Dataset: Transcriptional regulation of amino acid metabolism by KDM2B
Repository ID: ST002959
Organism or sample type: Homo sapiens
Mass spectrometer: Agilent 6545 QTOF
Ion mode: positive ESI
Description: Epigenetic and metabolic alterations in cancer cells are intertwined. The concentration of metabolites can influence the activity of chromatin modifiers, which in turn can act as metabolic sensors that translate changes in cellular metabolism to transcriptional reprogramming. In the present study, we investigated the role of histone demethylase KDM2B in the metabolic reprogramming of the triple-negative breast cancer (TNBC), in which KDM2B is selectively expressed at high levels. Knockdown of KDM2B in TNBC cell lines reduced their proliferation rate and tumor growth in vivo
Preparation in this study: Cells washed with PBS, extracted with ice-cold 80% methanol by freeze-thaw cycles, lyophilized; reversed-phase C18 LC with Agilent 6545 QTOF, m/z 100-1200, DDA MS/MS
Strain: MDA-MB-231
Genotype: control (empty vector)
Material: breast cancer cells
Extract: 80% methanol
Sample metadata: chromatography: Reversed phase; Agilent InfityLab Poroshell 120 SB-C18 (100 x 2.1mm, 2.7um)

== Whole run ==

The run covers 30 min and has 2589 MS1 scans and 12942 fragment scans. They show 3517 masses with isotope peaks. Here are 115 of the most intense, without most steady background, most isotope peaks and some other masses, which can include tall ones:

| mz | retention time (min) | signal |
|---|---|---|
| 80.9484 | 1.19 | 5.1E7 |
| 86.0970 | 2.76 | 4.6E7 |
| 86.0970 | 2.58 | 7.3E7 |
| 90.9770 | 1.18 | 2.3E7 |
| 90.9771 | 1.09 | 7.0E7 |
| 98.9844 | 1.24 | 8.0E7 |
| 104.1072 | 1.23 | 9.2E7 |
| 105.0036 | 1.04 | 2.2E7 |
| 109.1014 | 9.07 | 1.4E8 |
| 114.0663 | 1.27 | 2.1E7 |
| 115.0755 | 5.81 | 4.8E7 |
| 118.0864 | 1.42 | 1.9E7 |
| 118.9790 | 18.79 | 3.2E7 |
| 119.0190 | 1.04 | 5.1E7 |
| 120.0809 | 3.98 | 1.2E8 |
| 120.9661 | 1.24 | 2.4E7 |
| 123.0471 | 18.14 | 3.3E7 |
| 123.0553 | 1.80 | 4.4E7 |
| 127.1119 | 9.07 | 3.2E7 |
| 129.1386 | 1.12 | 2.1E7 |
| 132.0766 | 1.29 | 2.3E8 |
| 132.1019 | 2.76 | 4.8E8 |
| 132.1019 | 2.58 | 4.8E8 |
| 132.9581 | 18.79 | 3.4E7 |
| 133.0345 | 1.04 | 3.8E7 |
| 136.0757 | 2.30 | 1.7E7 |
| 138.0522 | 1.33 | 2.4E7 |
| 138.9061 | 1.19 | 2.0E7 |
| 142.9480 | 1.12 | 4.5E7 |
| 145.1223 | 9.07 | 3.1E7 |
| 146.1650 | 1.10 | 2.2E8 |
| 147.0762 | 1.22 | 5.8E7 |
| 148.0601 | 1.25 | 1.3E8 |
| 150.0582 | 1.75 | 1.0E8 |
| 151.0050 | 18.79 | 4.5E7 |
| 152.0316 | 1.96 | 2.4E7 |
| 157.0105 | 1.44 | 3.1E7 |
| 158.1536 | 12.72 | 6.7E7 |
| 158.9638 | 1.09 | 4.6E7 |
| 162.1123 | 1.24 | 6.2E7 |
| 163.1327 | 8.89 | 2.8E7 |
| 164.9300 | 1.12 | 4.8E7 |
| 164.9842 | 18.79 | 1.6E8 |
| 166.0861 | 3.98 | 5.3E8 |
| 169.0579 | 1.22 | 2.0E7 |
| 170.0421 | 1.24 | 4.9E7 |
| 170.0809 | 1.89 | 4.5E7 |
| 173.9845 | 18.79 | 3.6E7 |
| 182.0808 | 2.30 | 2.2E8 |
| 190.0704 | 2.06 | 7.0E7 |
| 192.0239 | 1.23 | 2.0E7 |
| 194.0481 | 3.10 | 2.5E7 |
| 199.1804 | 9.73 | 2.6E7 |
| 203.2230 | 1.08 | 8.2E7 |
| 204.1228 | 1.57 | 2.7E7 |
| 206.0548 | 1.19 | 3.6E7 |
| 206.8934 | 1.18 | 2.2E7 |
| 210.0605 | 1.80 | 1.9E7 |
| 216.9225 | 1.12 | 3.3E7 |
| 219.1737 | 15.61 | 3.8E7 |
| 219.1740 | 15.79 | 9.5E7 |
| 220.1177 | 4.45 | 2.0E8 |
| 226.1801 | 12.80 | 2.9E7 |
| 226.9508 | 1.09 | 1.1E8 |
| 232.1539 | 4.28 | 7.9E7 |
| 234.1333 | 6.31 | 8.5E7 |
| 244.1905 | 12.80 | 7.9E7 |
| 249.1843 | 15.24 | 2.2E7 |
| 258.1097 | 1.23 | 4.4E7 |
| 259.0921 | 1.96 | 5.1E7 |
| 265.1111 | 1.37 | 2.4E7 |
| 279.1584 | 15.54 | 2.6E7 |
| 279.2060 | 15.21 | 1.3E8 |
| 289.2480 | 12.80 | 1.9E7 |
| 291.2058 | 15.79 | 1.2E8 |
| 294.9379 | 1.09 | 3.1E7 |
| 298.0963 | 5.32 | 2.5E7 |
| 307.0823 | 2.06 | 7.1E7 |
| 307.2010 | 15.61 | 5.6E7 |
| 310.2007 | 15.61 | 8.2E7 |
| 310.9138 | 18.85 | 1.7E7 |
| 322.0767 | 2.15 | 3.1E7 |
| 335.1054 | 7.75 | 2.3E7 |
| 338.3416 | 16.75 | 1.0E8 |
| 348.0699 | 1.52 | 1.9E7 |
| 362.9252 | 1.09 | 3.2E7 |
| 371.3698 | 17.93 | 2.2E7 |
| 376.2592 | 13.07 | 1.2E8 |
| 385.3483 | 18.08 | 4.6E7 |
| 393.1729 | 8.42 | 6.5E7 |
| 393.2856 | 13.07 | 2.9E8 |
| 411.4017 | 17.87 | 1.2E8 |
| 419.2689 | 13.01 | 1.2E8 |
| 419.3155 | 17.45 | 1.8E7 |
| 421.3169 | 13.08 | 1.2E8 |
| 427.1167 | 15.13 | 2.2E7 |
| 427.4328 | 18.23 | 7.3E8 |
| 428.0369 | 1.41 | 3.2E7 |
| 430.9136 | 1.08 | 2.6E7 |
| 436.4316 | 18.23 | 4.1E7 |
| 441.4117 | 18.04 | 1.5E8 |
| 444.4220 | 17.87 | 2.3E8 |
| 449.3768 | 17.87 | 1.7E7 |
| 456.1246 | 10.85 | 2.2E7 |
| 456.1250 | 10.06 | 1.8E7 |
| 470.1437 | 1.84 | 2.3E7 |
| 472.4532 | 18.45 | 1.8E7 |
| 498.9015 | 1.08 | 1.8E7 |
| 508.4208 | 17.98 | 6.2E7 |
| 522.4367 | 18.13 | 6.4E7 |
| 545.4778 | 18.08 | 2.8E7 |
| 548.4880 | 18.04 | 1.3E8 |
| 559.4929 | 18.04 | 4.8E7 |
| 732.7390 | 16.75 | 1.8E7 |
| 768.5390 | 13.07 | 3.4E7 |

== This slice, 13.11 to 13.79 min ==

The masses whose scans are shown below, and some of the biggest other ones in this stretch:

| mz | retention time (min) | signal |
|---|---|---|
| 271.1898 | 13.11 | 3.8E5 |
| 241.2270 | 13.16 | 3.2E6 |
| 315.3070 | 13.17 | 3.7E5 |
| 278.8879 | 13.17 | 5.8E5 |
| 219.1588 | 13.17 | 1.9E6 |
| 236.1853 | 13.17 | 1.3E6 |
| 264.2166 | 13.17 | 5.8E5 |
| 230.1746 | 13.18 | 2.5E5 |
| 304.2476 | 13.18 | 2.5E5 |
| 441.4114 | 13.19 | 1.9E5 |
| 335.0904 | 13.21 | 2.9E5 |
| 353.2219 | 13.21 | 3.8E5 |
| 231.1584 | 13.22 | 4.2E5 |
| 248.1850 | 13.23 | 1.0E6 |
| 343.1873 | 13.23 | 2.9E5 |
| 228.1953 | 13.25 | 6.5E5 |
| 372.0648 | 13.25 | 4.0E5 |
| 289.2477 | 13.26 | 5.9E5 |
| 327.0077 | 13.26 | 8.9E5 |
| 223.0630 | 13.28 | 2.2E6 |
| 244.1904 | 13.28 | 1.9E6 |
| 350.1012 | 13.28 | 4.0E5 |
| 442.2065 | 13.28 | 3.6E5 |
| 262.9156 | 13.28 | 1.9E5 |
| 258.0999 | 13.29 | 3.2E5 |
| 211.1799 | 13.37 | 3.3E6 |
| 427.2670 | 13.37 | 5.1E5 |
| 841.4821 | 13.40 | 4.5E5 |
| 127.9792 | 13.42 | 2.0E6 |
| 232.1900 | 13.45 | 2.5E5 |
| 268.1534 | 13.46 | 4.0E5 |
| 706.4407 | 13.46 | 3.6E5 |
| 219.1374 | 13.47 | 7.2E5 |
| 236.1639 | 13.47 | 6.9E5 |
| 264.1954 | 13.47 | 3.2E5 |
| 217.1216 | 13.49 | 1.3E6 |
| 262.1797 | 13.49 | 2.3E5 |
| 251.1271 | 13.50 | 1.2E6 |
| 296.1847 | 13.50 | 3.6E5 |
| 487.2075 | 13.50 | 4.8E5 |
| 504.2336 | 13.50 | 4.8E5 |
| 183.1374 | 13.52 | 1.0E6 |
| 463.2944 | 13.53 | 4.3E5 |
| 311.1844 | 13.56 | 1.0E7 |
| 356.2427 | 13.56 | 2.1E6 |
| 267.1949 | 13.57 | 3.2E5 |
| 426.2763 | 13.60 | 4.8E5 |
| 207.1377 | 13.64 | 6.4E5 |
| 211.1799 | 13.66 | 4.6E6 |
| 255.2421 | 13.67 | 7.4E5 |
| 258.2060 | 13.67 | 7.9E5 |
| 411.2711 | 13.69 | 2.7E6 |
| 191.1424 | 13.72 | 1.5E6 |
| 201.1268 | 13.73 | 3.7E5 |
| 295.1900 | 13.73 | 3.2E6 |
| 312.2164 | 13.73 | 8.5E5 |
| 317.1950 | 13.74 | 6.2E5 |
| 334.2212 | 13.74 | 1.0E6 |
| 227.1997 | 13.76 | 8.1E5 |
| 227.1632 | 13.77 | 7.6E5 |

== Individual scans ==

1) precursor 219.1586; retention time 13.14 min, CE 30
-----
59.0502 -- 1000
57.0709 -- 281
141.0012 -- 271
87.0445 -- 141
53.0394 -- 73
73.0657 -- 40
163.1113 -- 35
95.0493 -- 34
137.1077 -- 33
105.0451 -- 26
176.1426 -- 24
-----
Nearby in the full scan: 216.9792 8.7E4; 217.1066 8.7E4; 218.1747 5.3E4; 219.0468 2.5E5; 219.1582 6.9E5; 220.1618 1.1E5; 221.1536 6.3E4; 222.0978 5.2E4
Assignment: Tentative composition C11H23O4+. This ion alone may not settle the call. Estimated probability 0.73.
Peak assignments:
87.0445: C4H7O2+ (loss of C7H16O2)
73.0657: C4H9O+ (loss of C7H14O3)
59.0502: C3H7O+ (loss of C8H16O3)
57.0709: C4H9+ (loss of C7H14O4)
53.0394: C4H5+

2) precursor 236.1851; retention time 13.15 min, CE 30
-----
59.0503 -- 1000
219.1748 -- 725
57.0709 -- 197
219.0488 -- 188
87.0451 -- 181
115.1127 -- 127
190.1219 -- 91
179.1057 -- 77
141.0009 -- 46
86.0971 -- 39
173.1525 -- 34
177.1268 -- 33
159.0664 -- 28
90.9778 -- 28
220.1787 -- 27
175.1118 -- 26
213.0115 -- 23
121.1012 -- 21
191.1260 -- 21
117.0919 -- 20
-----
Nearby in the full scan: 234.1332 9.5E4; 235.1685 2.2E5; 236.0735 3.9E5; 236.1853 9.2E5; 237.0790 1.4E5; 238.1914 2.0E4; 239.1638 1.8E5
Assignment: Ion formula C11H26NO4+; adduct and structure open. This ion alone may not settle the call. Estimated probability 0.98.
Peak assignments:
115.1127: C7H15O+ (loss of C4H11NO3)
87.0451: C4H7O2+
59.0503: C3H7O+ (loss of C8H19NO3)
57.0709: C4H9+ (loss of C7H17NO4)

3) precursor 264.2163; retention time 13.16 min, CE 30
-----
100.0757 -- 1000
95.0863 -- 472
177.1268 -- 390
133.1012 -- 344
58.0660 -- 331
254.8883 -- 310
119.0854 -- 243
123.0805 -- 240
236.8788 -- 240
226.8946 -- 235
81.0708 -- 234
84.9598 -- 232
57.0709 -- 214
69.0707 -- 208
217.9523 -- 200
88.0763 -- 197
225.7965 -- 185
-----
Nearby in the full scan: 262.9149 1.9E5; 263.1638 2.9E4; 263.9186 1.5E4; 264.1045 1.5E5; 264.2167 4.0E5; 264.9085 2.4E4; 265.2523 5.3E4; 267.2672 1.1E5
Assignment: Tentative composition C13H30NO4+. Estimated probability 0.60.
Ranked candidates for C13H26O4 [M+NH4]+:
11% 2,13-dihydroxytridecanoic acid, O=C(O)C(O)CCCCCCCCCCCO
89% not listed
Peak assignments:
133.1012: C10H13+
123.0805: C8H11O+
119.0854: C9H11+
100.0757: C5H10NO+
95.0863: C7H11+
88.0763: C4H10NO+ (loss of C9H20O3)
81.0708: C6H9+
69.0707: C5H9+
58.0660: C3H8N+
57.0709: C4H9+

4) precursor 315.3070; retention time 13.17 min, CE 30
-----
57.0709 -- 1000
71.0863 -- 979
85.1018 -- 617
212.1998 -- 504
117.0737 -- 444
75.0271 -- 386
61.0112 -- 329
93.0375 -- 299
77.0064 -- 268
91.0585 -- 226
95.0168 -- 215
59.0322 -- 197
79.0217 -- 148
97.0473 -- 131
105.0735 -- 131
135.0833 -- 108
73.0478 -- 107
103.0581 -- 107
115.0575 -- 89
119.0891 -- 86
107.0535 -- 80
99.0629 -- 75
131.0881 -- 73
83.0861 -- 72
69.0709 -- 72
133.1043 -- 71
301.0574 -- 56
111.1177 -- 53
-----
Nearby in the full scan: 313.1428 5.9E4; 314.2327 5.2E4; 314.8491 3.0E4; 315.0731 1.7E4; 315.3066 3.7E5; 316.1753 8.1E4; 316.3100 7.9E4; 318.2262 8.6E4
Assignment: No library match. Formula: undetermined. Low-mass fragments fit 111.1177 C8H15+, 85.1018 C6H13+, 83.0861 C6H11+, 71.0863 C5H11+.

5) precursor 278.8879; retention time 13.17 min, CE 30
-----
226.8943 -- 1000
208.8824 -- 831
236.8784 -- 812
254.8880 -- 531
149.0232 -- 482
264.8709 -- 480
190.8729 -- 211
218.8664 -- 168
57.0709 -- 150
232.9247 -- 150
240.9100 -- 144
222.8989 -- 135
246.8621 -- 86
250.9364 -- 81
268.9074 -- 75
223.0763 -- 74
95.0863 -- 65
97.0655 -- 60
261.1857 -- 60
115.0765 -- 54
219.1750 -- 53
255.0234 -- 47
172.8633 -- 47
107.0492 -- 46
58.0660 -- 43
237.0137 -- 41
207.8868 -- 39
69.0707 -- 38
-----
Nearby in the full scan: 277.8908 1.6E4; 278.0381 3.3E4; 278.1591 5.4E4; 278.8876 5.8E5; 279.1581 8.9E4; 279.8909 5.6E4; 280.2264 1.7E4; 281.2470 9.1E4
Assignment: Reads as inorganic or metal-containing ion. Estimated probability 0.80.

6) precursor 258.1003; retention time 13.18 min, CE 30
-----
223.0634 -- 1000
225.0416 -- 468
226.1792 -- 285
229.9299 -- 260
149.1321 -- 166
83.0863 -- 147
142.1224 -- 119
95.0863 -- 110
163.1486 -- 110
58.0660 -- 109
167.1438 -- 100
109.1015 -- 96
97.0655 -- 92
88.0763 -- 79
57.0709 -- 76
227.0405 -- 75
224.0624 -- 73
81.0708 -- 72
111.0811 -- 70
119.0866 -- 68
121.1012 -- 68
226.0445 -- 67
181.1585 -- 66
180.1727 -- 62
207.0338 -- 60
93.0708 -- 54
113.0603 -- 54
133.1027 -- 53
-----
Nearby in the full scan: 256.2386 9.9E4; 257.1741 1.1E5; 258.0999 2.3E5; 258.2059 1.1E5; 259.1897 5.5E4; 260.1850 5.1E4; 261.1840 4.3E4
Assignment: Reads as siloxane background ion. Estimated probability 0.95.

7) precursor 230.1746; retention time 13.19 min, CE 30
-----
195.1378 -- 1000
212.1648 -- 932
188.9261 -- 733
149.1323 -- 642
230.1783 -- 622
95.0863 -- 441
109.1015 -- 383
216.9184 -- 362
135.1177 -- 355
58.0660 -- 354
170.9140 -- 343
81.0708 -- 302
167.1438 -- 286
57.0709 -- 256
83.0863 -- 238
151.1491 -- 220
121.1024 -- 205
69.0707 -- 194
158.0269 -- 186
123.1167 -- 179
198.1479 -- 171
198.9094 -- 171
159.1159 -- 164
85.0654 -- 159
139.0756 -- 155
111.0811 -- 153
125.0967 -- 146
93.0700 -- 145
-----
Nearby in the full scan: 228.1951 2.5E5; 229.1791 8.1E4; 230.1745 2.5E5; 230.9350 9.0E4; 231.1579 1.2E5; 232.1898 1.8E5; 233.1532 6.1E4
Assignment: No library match. Formula: undetermined. Mass differences fit H2O to 212.1648, H2O + NH3 to 195.1378. Low-mass fragments fit 167.1438 C11H19O+, 151.1491 C11H19+, 125.0967 C8H13O+, 111.0811 C7H11O+, 109.1015 C8H13+, 95.0863 C7H11+, 85.0654 C5H9O+, 83.0863 C6H11+.

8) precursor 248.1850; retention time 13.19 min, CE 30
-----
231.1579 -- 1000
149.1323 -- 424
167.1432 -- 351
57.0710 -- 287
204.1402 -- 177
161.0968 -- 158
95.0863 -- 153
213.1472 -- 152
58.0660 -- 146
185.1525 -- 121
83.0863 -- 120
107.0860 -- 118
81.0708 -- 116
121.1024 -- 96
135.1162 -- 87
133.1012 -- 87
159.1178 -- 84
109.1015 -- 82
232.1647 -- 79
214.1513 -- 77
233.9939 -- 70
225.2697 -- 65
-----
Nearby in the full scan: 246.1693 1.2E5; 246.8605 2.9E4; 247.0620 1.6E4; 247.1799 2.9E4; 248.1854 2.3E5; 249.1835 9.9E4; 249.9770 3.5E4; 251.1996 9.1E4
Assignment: Ion formula C12H26NO4+; adduct and structure open. Estimated probability 1.00. Likely class: Fatty Acyls.
Peak assignments:
167.1432: C11H19O+
159.1178: C12H15+
149.1323: C11H17+
133.1012: C10H13+
121.1024: C9H13+
109.1015: C8H13+
107.0860: C8H11+
95.0863: C7H11+
83.0863: C6H11+ (loss of C6H15NO4)
81.0708: C6H9+
57.0710: C4H9+ (loss of C8H17NO4)

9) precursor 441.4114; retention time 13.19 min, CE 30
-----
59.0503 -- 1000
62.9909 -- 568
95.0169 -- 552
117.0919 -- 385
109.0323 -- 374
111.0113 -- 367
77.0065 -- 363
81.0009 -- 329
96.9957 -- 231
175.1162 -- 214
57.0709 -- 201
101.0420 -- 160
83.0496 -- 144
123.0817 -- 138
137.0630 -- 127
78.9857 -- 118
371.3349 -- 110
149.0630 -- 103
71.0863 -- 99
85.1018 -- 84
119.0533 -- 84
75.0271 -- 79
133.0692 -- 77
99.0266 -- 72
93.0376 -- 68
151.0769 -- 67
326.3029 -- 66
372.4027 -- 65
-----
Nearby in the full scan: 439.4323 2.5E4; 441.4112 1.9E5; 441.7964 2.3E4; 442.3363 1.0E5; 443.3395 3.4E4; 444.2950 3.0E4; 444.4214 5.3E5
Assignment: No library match. Formula: undetermined. Low-mass fragments fit 117.0919 C6H13O2+, 85.1018 C6H13+, 83.0496 C5H7O+, 71.0863 C5H11+.

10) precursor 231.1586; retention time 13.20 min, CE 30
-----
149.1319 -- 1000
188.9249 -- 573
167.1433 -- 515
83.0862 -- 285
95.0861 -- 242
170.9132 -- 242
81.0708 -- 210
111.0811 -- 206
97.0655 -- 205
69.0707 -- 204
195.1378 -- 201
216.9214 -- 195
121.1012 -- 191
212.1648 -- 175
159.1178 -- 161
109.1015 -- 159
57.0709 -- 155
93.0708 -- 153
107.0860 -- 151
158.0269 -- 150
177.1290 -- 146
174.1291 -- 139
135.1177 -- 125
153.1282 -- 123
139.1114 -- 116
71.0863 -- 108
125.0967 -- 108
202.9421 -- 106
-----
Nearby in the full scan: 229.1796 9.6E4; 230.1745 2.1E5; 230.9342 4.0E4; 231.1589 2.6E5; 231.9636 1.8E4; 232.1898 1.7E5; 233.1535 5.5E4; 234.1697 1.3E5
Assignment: Likely Dodecanedioic acid, O=C(O)CCCCCCCCCCC(=O)O or a close isomer (C12H22O4, [M+H]+). Estimated probability 0.75. Likely class: Fatty Acyls.
Peak assignments:
195.1378: C12H19O2+ (loss of 2 H2O)
177.1290: C12H17O+ (loss of 3 H2O)
167.1433: C11H19O+ (loss of CH2O2 + H2O)
159.1178: C12H15+
153.1282: C10H17O+ (loss of C2H6O3)
139.1114: C9H15O+ (loss of C3H8O3)
135.1177: C10H15+
125.0967: C8H13O+ (loss of C4H10O3)
121.1012: C9H13+
111.0811: C7H11O+ (loss of C5H12O3)
109.1015: C8H13+ (loss of C4H10O4)
107.0860: C8H11+
97.0655: C6H9O+ (loss of C6H14O3)
95.0861: C7H11+ (loss of C5H12O4)
93.0708: C7H9+
83.0862: C6H11+ (loss of C6H12O4)
81.0708: C6H9+ (loss of C6H14O4)
71.0863: C5H11+ (loss of C7H12O4)
69.0707: C5H9+ (loss of C7H14O4)
57.0709: C4H9+ (loss of C8H14O4)

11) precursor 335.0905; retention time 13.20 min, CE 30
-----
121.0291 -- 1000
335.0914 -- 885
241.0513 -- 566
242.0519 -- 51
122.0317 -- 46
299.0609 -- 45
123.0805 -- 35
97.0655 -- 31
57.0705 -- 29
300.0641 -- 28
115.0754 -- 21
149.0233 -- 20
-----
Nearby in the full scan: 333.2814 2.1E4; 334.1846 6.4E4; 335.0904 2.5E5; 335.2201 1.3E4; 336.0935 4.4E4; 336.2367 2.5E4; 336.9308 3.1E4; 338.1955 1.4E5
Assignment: Tentative composition C20H15O5+. Estimated probability 0.84.
Peak assignments:
335.0914: C20H15O5+ precursor
241.0513: C14H9O4+ (loss of C6H6O)
121.0291: C7H5O2+

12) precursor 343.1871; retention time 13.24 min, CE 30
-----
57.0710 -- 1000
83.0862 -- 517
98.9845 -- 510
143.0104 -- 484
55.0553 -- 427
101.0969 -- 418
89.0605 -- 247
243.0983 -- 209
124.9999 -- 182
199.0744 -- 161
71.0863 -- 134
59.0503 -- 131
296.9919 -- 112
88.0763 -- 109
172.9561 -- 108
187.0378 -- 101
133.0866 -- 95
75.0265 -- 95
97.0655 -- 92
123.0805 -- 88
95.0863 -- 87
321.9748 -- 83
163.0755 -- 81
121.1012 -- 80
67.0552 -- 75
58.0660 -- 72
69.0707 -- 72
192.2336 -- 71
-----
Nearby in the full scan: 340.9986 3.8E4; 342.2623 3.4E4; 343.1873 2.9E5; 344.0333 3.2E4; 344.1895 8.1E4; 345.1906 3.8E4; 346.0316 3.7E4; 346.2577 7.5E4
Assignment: Ion C14H32O7P+, likely [M+H]+ of C14H31O7P; structure open. Estimated probability 0.93. Likely class: Organic phosphoric acids and derivatives.
Peak assignments:
199.0744: C6H16O5P+ (loss of C8H16O2)
187.0378: C4H12O6P+ (loss of C10H20O)
163.0755: C10H11O2+
143.0104: C2H8O5P+
133.0866: C6H13O3+
124.9999: C2H6O4P+
123.0805: C8H11O+
121.1012: C9H13+
101.0969: C6H13O+
98.9845: H4O4P+
97.0655: C6H9O+
95.0863: C7H11+
89.0605: C4H9O2+
83.0862: C6H11+
71.0863: C5H11+
69.0707: C5H9+
67.0552: C5H7+
59.0503: C3H7O+
57.0710: C4H9+
55.0553: C4H7+

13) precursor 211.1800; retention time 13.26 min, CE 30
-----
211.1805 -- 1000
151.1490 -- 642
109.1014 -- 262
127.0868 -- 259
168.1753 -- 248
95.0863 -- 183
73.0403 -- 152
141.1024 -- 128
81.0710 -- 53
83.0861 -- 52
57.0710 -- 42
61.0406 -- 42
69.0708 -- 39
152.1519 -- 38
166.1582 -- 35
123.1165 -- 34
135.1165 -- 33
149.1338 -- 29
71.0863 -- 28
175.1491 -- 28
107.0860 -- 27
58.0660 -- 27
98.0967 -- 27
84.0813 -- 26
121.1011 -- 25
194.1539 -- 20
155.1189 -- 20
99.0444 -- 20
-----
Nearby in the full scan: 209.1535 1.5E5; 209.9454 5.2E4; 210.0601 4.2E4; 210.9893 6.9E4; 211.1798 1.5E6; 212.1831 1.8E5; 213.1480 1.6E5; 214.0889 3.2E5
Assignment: Ion formula C12H23N2O+; adduct and structure open. Estimated probability 0.97.
Peak assignments:
211.1805: C12H23N2O+ precursor
168.1753: C11H22N+ (loss of HNCO)
151.1490: C11H19+ (loss of CH4N2O)
149.1338: C11H17+ (loss of CH6N2O)
141.1024: C7H13N2O+ (loss of C5H10)
135.1165: C10H15+ (loss of C2H8N2O)
127.0868: C6H11N2O+ (loss of C6H12)
123.1165: C9H15+ (loss of C3H8N2O)
109.1014: C8H13+ (loss of C4H10N2O)
107.0860: C8H11+ (loss of C4H12N2O)
98.0967: C6H12N+ (loss of C6H11NO)
95.0863: C7H11+ (loss of C5H12N2O)
83.0861: C6H11+ (loss of C6H12N2O)
81.0710: C6H9+ (loss of C6H14N2O)
73.0403: C2H5N2O+ (loss of C10H18)
71.0863: C5H11+ (loss of C7H12N2O)
69.0708: C5H9+ (loss of C7H14N2O)
58.0660: C3H8N+ (loss of C9H15NO)
57.0710: C4H9+ (loss of C8H14N2O)

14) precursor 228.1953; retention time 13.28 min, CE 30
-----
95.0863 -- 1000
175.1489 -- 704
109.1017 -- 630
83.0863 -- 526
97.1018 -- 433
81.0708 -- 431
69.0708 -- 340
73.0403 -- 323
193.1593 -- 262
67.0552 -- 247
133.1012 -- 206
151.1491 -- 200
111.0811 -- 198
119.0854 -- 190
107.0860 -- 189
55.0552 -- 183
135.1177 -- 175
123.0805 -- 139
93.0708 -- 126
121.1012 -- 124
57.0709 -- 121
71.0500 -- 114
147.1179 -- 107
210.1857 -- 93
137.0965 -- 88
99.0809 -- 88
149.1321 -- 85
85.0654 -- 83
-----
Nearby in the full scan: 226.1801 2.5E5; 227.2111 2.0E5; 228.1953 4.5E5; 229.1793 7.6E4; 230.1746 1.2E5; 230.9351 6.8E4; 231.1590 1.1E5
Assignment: Ion formula C13H26NO2+; adduct and structure open. Estimated probability 1.00. Likely class: Fatty Acyls.
Peak assignments:
210.1857: C13H24NO+ (loss of H2O)
193.1593: C13H21O+ (loss of H2O + NH3)
175.1489: C13H19+ (loss of 2 H2O + NH3)
151.1491: C11H19+ (loss of C2H7NO2)
149.1321: C11H17+
147.1179: C11H15+
135.1177: C10H15+
133.1012: C10H13+
123.0805: C8H11O+
121.1012: C9H13+
119.0854: C9H11+
111.0811: C7H11O+ (loss of C6H15NO)
109.1017: C8H13+ (loss of C5H13NO2)
107.0860: C8H11+
99.0809: C6H11O+ (loss of C7H15NO)
97.1018: C7H13+ (loss of C6H13NO2)
95.0863: C7H11+ (loss of C6H15NO2)
93.0708: C7H9+
85.0654: C5H9O+ (loss of C8H17NO)
83.0863: C6H11+ (loss of C7H15NO2)
81.0708: C6H9+ (loss of C7H17NO2)
71.0500: C4H7O+ (loss of C9H19NO)
69.0708: C5H9+ (loss of C8H17NO2)
67.0552: C5H7+ (loss of C8H19NO2)
57.0709: C4H9+ (loss of C9H17NO2)
55.0552: C4H7+ (loss of C9H19NO2)

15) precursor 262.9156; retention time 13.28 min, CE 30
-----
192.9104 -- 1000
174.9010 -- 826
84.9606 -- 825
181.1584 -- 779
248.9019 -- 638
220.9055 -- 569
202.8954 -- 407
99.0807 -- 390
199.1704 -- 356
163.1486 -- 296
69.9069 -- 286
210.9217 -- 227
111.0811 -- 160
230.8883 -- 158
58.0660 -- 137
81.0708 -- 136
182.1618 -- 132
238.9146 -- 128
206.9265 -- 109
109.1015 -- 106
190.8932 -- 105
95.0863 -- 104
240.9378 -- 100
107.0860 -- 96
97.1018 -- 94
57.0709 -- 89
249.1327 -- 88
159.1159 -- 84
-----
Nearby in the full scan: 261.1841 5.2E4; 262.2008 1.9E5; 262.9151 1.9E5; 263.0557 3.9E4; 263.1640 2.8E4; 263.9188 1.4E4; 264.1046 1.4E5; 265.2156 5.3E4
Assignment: Reads as inorganic or metal-containing ion. Estimated probability 0.80. The spectrum may be mixed.

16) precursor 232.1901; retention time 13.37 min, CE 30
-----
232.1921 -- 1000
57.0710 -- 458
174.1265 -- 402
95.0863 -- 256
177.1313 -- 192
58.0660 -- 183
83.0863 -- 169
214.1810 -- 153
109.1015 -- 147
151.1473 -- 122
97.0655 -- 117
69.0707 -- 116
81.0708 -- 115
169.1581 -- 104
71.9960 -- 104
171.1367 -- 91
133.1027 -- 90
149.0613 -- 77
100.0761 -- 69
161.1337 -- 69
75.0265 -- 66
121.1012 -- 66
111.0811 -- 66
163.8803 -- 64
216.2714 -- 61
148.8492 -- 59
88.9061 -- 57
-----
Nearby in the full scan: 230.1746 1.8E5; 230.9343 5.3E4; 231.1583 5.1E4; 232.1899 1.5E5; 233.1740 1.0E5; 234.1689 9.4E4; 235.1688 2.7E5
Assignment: Ion formula C12H26NO3+; adduct and structure open. Estimated probability 0.97.
Peak assignments:
232.1921: C12H26NO3+ precursor
214.1810: C12H24NO2+ (loss of H2O)
161.1337: C12H17+
133.1027: C10H13+
121.1012: C9H13+
111.0811: C7H11O+
109.1015: C8H13+
97.0655: C6H9O+
95.0863: C7H11+
83.0863: C6H11+ (loss of C6H15NO3)
81.0708: C6H9+
69.0707: C5H9+ (loss of C7H17NO3)
57.0710: C4H9+ (loss of C8H17NO3)

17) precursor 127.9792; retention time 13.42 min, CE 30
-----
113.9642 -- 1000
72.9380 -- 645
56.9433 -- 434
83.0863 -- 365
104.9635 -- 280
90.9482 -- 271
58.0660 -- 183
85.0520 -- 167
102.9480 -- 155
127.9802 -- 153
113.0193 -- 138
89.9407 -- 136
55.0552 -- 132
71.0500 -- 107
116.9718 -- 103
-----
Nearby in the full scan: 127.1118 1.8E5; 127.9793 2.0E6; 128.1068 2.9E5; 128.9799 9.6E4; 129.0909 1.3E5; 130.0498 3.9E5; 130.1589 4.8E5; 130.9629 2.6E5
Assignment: Reads as inorganic or metal-containing ion. Estimated probability 0.80.

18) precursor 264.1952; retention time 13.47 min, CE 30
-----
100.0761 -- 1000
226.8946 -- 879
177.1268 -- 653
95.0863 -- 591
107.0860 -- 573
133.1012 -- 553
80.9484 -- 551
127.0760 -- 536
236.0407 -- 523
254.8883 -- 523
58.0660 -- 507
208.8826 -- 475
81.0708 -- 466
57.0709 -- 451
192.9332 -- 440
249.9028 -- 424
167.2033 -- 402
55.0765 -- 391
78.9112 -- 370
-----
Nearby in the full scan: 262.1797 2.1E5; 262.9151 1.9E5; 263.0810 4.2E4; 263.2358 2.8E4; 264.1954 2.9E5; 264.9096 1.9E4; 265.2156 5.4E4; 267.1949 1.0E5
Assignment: [M+H]+ of C16H25NO2; best candidate, uncertain: Cyclexanone, O=C1CCCC1(CCN1CCOCC1)C1=CCCC1.

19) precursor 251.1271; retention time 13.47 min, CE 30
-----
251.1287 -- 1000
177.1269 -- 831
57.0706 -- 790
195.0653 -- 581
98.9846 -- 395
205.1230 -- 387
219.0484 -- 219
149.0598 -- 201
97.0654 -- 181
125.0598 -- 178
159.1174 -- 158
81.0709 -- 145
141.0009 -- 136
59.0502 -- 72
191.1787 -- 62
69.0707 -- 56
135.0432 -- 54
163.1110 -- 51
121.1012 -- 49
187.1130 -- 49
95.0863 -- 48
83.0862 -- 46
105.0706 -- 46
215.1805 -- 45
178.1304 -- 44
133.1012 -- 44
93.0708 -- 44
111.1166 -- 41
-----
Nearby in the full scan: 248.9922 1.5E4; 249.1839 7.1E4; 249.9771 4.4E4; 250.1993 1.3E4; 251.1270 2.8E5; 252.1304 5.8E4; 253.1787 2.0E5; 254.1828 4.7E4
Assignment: Ion C14H19O4+, likely [M+H]+ of C14H18O4; structure open. Estimated probability 0.96.
Peak assignments:
251.1287: C14H19O4+ precursor
205.1230: C13H17O2+ (loss of CH2O2)
195.0653: C10H11O4+ (loss of C4H8)
187.1130: C13H15O+ (loss of CH2O2 + H2O)
159.1174: C12H15+ (loss of C2H4O4)
149.0598: C9H9O2+ (loss of C5H10O2)
133.1012: C10H13+ (loss of C4H6O4)
125.0598: C7H9O2+ (loss of C7H10O2)
121.1012: C9H13+ (loss of C5H6O4)
111.1166: C8H15+ (loss of C6H4O4)
105.0706: C8H9+ (loss of C6H10O4)
97.0654: C6H9O+ (loss of C8H10O3)
95.0863: C7H11+ (loss of C7H8O4)
93.0708: C7H9+ (loss of C7H10O4)
83.0862: C6H11+ (loss of C8H8O4)
81.0709: C6H9+ (loss of C8H10O4)
69.0707: C5H9+ (loss of C9H10O4)
59.0502: C3H7O+ (loss of C11H12O3)
57.0706: C4H9+ (loss of C10H10O4)

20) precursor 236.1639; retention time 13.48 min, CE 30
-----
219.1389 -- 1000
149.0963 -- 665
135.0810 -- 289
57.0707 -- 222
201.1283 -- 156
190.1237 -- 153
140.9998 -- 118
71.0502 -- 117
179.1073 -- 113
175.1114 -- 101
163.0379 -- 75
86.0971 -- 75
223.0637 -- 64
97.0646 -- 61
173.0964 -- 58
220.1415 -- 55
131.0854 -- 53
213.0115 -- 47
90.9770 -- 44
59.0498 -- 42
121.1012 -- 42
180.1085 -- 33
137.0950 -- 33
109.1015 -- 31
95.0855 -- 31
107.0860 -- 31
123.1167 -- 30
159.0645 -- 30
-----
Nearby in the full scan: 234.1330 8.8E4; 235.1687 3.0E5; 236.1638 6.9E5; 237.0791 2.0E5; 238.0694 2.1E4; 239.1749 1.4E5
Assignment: Ion C14H22NO2+, likely [M+NH4]+ of C14H18O2; structure open. Estimated probability 0.94.
Peak assignments:
219.1389: C14H19O2+ (loss of NH3)
201.1283: C14H17O+ (loss of H2O + NH3)
190.1237: C12H16NO+ (loss of C2H6O)
179.1073: C11H15O2+ (loss of C3H7N)
173.0964: C12H13O+
149.0963: C10H13O+ (loss of C4H9NO)
135.0810: C9H11O+ (loss of C5H11NO)
131.0854: C10H11+ (loss of C4H11NO2)
121.1012: C9H13+ (loss of C5H9NO2)
97.0646: C6H9O+ (loss of C8H13NO)
71.0502: C4H7O+ (loss of C10H15NO)
59.0498: C3H7O+ (loss of C11H15NO)
57.0707: C4H9+ (loss of C10H13NO2)

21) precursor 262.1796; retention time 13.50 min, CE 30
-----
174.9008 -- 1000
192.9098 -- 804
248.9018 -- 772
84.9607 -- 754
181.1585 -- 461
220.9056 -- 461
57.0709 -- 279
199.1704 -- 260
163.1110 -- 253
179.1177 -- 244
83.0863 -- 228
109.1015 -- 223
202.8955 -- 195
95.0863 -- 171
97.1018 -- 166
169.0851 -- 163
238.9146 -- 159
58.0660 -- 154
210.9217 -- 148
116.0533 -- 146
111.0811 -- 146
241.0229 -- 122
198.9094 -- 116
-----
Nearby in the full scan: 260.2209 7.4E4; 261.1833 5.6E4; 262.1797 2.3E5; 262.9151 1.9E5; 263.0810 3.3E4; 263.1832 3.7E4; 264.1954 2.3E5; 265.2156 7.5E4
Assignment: Tentative composition C16H24NO2+. This scan alone may not settle the call. Some main peaks are unassigned, so the spectrum may be mixed.

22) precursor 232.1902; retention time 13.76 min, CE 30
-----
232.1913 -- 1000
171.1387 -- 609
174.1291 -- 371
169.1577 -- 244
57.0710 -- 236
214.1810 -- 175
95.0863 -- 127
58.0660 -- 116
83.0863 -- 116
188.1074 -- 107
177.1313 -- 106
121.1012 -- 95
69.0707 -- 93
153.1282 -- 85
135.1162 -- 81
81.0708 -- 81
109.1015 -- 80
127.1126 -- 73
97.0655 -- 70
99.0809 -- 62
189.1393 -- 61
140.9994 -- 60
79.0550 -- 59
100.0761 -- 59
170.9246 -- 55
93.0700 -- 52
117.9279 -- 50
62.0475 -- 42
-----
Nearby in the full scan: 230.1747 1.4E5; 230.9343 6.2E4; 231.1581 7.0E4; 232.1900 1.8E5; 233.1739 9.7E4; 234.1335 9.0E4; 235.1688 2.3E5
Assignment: Ion formula C12H26NO3+; adduct and structure open. Estimated probability 0.92.
Peak assignments:
232.1913: C12H26NO3+ precursor
214.1810: C12H24NO2+ (loss of H2O)
171.1387: C10H19O2+ (loss of C2H7NO)
153.1282: C10H17O+
127.1126: C8H15O+ (loss of C4H11NO2)
121.1012: C9H13+
109.1015: C8H13+
100.0761: C5H10NO+ (loss of C7H16O2)
99.0809: C6H11O+ (loss of C6H15NO2)
97.0655: C6H9O+
95.0863: C7H11+
93.0700: C7H9+
83.0863: C6H11+ (loss of C6H15NO3)
81.0708: C6H9+
79.0550: C6H7+
69.0707: C5H9+ (loss of C7H17NO3)
58.0660: C3H8N+ (loss of C9H18O3)
57.0710: C4H9+ (loss of C8H17NO3)

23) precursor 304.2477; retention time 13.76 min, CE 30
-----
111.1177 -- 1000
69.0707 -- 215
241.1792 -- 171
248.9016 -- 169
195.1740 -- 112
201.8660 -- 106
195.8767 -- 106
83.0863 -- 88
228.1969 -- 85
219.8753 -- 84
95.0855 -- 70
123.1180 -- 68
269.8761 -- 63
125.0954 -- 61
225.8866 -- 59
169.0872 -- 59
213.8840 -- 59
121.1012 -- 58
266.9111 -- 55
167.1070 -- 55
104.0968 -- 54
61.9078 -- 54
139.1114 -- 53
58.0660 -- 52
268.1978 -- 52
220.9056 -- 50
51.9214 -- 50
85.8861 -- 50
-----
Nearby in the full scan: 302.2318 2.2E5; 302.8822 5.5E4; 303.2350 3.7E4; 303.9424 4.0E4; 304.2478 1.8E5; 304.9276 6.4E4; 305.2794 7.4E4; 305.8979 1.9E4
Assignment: Tentative composition C16H34NO4+. Estimated probability 0.86.
Peak assignments:
228.1969: C13H26NO2+ (loss of C3H8O2)
167.1070: C10H15O2+
139.1114: C9H15O+
123.1180: C9H15+
121.1012: C9H13+
111.1177: C8H15+ (loss of C8H19NO4)
95.0855: C7H11+
83.0863: C6H11+
69.0707: C5H9+
58.0660: C3H8N+

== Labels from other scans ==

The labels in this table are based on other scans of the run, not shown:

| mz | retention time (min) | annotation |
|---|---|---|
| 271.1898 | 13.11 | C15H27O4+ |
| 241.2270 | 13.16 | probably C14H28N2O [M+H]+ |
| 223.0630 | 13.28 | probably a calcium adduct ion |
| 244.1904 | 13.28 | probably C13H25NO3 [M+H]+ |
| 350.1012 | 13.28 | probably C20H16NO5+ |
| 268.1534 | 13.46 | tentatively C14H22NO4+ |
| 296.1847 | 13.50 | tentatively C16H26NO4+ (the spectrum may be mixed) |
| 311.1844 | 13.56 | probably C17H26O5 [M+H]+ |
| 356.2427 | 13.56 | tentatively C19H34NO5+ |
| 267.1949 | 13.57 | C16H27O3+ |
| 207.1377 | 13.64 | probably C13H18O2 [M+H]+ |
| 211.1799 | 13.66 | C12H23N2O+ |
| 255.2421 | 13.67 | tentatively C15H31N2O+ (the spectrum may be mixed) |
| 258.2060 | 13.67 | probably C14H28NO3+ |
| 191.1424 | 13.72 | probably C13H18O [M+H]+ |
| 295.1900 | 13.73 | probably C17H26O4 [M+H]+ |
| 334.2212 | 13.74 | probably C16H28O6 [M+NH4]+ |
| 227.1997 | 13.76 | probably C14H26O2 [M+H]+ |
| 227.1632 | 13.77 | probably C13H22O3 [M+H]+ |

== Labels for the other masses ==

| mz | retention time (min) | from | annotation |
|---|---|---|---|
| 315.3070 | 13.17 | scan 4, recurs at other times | unlabelled (perhaps background, or a peak's tail) |
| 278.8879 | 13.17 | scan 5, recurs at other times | probably an inorganic or metal-containing ion (perhaps background, or a peak's tail) |
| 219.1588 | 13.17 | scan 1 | tentatively C11H23O4+ |
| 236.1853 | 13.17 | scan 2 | probably C11H26NO4+ |
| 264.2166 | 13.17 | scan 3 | tentatively C13H30NO4+ |
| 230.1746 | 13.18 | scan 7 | unlabelled |
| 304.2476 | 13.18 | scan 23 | tentatively C16H34NO4+ |
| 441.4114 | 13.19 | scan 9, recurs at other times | unlabelled (perhaps background, or a peak's tail) |
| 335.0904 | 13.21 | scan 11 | tentatively C20H15O5+ |
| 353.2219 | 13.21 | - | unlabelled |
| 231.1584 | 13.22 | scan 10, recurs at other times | likely Dodecanedioic acid or an isomer, C12H22O4 [M+H]+ (perhaps background, or a peak's tail) |
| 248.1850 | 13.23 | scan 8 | C12H26NO4+ |
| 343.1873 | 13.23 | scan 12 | probably C14H31O7P [M+H]+ |
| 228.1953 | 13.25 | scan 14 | C13H26NO2+ |
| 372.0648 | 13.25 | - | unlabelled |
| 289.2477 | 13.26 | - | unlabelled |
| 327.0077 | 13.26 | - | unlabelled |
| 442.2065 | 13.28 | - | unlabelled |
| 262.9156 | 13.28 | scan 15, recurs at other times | probably an inorganic or metal-containing ion (perhaps background, or a peak's tail) |
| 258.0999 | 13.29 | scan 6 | probably a siloxane background ion |
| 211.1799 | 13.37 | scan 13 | C12H23N2O+ |
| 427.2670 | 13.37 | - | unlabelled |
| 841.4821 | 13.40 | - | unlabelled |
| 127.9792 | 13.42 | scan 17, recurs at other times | probably an inorganic or metal-containing ion (perhaps background, or a peak's tail) |
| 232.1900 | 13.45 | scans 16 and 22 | C12H26NO3+ |
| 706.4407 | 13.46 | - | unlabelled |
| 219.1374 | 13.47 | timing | probably [M+H]+ of the molecule that gives 236.1639 (C14H18O2) |
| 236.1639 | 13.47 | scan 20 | probably C14H18O2 [M+NH4]+ |
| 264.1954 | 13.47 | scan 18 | tentatively Cyclexanone, C16H25NO2 [M+H]+ |
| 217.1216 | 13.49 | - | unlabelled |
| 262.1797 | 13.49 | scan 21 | tentatively C16H24NO2+ (the spectrum may be mixed) |
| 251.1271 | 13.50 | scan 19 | probably C14H18O4 [M+H]+ |
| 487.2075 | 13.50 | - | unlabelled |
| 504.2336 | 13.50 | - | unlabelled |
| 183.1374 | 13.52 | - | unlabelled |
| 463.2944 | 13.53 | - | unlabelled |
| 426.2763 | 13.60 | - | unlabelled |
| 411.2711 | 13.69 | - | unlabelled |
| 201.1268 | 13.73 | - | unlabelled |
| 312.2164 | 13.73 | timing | probably [M+NH4]+ of the molecule that gives 295.1900 (C17H26O4) |
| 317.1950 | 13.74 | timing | probably [M+H]+ of the molecule that gives 334.2212 (C16H28O6) |

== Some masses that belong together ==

- At 13.47 min, 2 masses probably come from one molecule, C14H18O2: 236.1639 [M+NH4]+ and 219.1374 [M+H]+.
- At 13.73 min, 2 masses probably come from one molecule, C17H26O4: 295.1900 [M+H]+ and 312.2164 [M+NH4]+.
- At 13.74 min, 2 masses probably come from one molecule, C16H28O6: 334.2212 [M+NH4]+ and 317.1950 [M+H]+.